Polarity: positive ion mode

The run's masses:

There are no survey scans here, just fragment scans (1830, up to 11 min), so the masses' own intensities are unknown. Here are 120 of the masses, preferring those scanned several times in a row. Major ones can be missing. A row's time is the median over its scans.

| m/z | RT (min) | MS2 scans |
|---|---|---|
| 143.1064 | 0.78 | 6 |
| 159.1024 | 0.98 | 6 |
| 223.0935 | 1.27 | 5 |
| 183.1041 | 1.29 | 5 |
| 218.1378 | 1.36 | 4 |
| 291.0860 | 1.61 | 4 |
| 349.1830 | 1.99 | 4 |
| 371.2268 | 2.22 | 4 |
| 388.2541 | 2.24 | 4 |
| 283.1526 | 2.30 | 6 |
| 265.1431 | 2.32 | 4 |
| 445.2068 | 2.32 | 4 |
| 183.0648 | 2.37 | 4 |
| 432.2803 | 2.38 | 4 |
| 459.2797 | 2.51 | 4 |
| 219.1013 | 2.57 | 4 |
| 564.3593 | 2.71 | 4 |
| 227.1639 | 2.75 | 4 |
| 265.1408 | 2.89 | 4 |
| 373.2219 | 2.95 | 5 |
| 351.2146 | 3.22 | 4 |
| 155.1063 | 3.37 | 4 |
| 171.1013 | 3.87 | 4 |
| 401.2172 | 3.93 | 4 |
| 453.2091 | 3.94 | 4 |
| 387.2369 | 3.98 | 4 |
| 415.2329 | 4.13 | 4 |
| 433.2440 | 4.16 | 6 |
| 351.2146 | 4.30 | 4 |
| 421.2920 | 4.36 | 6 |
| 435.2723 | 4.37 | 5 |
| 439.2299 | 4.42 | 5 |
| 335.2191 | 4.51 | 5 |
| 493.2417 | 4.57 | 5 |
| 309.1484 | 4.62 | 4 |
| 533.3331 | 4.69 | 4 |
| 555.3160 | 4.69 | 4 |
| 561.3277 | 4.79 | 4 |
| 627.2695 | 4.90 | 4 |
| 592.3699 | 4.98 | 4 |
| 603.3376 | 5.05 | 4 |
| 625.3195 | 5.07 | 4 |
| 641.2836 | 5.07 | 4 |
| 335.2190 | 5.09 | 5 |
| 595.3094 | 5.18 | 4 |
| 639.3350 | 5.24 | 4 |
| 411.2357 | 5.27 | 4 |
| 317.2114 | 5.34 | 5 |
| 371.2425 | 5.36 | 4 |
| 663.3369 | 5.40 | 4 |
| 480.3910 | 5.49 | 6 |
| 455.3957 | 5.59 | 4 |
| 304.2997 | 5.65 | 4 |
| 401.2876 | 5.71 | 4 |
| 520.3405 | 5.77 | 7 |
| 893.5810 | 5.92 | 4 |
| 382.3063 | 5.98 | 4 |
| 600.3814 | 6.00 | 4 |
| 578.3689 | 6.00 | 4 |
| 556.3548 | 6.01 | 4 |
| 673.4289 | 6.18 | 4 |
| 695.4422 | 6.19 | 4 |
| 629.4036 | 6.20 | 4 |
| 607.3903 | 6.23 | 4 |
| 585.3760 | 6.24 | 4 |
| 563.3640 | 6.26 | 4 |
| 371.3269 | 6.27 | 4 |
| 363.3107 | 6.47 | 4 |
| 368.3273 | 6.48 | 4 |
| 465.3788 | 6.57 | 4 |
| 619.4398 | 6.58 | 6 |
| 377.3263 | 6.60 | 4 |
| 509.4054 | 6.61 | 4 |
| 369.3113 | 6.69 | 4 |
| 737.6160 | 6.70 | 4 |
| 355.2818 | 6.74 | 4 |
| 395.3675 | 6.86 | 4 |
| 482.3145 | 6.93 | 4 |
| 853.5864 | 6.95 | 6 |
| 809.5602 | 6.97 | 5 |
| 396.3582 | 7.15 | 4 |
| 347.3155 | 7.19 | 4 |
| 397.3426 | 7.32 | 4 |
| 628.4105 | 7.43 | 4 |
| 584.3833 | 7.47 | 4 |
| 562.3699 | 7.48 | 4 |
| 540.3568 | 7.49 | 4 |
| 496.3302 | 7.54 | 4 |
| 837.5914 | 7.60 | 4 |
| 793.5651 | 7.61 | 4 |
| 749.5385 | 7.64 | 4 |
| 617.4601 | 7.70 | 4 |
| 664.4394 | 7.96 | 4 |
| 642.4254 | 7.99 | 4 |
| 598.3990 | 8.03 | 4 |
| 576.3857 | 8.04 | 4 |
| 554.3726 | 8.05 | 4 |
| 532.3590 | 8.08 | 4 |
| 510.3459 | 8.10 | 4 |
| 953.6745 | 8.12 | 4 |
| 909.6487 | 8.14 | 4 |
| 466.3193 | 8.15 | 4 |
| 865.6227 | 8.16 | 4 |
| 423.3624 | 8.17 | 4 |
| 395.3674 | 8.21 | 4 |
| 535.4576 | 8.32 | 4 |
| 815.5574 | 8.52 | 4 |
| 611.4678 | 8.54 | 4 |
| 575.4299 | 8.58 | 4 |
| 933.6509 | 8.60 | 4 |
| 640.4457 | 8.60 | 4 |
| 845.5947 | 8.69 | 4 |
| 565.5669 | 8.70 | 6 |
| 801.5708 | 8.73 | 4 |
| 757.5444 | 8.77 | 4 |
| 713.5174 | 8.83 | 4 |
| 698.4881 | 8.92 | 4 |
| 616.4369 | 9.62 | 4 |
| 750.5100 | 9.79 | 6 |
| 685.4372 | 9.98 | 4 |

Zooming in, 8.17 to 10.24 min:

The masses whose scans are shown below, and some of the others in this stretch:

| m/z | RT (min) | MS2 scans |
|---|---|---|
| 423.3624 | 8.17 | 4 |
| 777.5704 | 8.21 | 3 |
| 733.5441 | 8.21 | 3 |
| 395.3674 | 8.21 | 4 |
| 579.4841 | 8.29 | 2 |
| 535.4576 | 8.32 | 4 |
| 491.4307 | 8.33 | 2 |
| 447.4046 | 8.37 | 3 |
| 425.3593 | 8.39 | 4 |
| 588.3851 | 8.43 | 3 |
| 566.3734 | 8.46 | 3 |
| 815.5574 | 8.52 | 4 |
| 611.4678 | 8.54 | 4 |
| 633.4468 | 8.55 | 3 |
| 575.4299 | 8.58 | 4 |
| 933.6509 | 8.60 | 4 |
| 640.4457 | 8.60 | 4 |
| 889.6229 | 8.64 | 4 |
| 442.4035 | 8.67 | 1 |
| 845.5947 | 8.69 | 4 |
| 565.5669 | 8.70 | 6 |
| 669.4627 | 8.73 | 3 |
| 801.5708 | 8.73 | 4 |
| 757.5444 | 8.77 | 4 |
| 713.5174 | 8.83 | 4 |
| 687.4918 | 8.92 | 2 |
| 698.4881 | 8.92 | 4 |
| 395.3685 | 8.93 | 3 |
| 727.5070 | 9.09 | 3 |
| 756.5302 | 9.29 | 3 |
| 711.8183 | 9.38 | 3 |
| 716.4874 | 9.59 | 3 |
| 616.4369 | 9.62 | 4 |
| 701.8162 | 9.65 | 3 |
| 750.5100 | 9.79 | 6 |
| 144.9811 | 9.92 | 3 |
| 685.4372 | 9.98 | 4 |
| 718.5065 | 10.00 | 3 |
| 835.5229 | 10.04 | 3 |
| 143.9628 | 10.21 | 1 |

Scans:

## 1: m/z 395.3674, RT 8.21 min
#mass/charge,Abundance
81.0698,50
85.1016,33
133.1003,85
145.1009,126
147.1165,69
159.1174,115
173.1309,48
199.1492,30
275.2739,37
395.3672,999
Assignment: Ion formula probably C29H47+. Class: Steroids and steroid derivatives.
Annotated peaks: 81.0698: C6H9+ | 85.1016: C6H13+ | 133.1003: C10H13+ | 145.1009: C11H13+ | 147.1165: C11H15+ | 159.1174: C12H15+ | 275.2739: C20H35+ | 395.3672: precursor
Ranked candidates: Ikshusterol, CCC(CCC(C)C1CCC2C3C(O)C=C4CC(O)CCC4(C)C3CCC12C)C(C)C as [M+H-2H2O]+: 19% | Stigmast-4-ene-3,6-diol, CCC(CCC(C)C1CCC2C3CC(O)C4=CC(O)CCC4(C)C3CCC12C)C(C)C as [M+H-2H2O]+: 4% | CCC(CCC(C)C1CCC2C3C=CC4=CC=CCC4(C)C3CCC12C)C(C)C as [M+H]+: 4% | something else: 73%

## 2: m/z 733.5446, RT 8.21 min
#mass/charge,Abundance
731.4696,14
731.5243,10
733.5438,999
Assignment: Ion formula probably C38H78NaO11+. This ion alone may not settle the call.

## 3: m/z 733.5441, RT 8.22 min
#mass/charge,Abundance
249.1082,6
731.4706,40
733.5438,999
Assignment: Ion formula probably C38H78NaO11+. This ion alone may not settle the call.

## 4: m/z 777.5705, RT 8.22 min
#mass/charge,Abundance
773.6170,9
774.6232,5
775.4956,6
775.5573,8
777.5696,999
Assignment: Ion formula probably C40H82NaO12+. This ion alone may not settle the call.

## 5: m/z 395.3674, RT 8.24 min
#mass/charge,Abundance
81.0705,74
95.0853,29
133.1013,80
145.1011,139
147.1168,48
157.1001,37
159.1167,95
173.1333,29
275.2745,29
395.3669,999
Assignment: Ion formula probably C29H47+. Class: Steroids and steroid derivatives.
Annotated peaks: 81.0705: C6H9+ | 95.0853: C7H11+ | 133.1013: C10H13+ | 145.1011: C11H13+ | 147.1168: C11H15+ | 157.1001: C12H13+ | 159.1167: C12H15+ | 395.3669: precursor
Ranked candidates: Ikshusterol, CCC(CCC(C)C1CCC2C3C(O)C=C4CC(O)CCC4(C)C3CCC12C)C(C)C as [M+H-2H2O]+: 19% | Stigmast-4-ene-3,6-diol, CCC(CCC(C)C1CCC2C3CC(O)C4=CC(O)CCC4(C)C3CCC12C)C(C)C as [M+H-2H2O]+: 4% | CCC(CCC(C)C1CCC2C3C=CC4=CC=CCC4(C)C3CCC12C)C(C)C as [M+H]+: 4% | something else: 73%

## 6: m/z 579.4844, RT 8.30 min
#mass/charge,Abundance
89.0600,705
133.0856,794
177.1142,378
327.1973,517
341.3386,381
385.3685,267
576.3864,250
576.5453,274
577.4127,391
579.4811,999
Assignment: Ion formula probably C32H67O8+.

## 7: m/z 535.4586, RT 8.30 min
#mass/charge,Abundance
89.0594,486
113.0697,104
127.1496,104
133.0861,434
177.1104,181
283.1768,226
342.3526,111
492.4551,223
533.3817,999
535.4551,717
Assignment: Ion formula probably C30H63O7+. This scan alone may not settle the call.

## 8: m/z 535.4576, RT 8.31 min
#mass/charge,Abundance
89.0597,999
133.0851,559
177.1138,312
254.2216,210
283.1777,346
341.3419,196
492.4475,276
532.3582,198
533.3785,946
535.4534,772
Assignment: Ion formula probably C30H63O7+. This scan alone may not settle the call.

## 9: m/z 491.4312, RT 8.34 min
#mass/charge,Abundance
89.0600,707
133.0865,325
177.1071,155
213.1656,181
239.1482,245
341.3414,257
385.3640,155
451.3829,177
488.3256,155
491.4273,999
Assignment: C28H59O6+; most likely C28H58O6 as [M+H]+. No structure assigned.

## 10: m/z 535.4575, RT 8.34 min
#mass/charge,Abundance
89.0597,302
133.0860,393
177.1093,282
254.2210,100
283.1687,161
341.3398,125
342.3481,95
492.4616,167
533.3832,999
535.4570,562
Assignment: Ion formula probably C30H63O7+. This scan alone may not settle the call.

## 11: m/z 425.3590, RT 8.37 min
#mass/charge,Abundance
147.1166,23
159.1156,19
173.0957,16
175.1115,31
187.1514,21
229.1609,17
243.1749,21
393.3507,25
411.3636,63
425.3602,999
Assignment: Ion formula probably C24H50NaO4+. This ion alone may not settle the call.

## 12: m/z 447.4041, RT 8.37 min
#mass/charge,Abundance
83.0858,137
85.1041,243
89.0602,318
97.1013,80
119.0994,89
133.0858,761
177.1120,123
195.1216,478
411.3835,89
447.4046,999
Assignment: C26H55O5+; most likely C26H54O5 as [M+H]+. No structure assigned.
Annotated peaks: 83.0858: C6H11+ | 97.1013: C7H13+ | 195.1216: C8H19O5+ | 411.3835: C26H51O3+ (loss of 2 H2O) | 447.4046: precursor
Ranked candidates for C26H54O5 [M+H]+: 2-[2-[2-(2-octadecoxyethoxy)ethoxy]ethoxy]ethanol, CCCCCCCCCCCCCCCCCCOCCOCCOCCOCCO: 31% | something else: 69%

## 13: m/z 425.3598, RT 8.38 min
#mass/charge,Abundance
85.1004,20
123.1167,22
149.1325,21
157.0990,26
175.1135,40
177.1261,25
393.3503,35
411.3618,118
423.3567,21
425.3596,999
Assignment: The ion is C24H50NaO4+. This ion alone may not settle the call.

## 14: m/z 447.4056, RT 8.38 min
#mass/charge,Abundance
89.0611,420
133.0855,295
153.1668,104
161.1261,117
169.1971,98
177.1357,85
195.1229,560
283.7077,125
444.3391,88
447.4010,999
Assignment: Ion formula probably C26H55O5+. This scan alone may not settle the call.

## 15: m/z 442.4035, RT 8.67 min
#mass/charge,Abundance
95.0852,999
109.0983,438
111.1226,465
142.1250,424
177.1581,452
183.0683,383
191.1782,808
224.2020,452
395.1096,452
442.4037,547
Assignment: Ion formula probably C30H52NO+. This scan alone may not settle the call. Some main peaks are unassigned, so the spectrum may be mixed.

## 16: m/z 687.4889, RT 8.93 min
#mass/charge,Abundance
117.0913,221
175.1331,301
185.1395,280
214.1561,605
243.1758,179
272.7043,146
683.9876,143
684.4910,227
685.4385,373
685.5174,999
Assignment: Fragments with one fitting formula: 117.0913 C6H13O2+. No confident formula. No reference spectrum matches.

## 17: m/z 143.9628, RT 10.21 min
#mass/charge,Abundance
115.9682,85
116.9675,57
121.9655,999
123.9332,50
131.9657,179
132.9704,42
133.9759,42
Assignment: Probably not a sample metabolite as such: iron adduct ion, FeC2H4N2O2+. This scan alone may not settle the call.

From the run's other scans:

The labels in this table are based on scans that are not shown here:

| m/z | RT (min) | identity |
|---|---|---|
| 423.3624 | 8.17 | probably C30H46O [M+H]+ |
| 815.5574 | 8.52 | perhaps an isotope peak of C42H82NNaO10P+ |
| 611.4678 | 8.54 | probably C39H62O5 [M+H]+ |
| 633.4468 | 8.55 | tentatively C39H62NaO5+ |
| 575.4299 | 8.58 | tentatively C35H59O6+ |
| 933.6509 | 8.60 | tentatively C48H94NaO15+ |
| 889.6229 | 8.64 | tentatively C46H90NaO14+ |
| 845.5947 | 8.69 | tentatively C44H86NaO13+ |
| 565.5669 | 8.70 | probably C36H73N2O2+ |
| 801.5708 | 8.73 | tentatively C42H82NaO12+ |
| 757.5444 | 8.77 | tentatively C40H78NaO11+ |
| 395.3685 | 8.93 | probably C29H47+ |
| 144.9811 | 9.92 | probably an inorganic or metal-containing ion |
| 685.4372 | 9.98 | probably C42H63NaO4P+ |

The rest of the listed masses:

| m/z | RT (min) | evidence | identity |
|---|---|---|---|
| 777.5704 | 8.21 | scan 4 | tentatively C40H82NaO12+, in a PEG-type series, so probably a contaminant |
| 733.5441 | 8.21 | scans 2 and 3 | tentatively C38H78NaO11+, in a PEG-type series, so probably a contaminant |
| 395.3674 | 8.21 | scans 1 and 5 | tentatively C29H47+ |
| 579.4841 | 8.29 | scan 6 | tentatively C32H67O8+ |
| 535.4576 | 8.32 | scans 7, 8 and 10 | tentatively C30H63O7+ |
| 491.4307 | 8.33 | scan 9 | probably C28H58O6 [M+H]+ |
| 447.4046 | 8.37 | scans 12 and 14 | probably C26H54O5 [M+H]+ |
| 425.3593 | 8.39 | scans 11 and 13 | tentatively C24H50NaO4+ |
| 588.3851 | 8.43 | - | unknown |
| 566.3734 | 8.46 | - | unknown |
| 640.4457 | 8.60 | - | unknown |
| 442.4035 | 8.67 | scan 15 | tentatively C30H52NO+ (the spectrum may be mixed) |
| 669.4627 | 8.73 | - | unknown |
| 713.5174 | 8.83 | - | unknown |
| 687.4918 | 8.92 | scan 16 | unknown |
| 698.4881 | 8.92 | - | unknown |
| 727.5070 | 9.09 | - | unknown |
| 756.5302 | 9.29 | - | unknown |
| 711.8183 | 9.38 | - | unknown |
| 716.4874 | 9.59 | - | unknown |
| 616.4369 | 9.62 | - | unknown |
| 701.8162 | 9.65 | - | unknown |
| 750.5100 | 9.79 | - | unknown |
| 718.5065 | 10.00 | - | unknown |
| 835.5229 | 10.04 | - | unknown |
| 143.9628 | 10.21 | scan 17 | probably an iron adduct ion |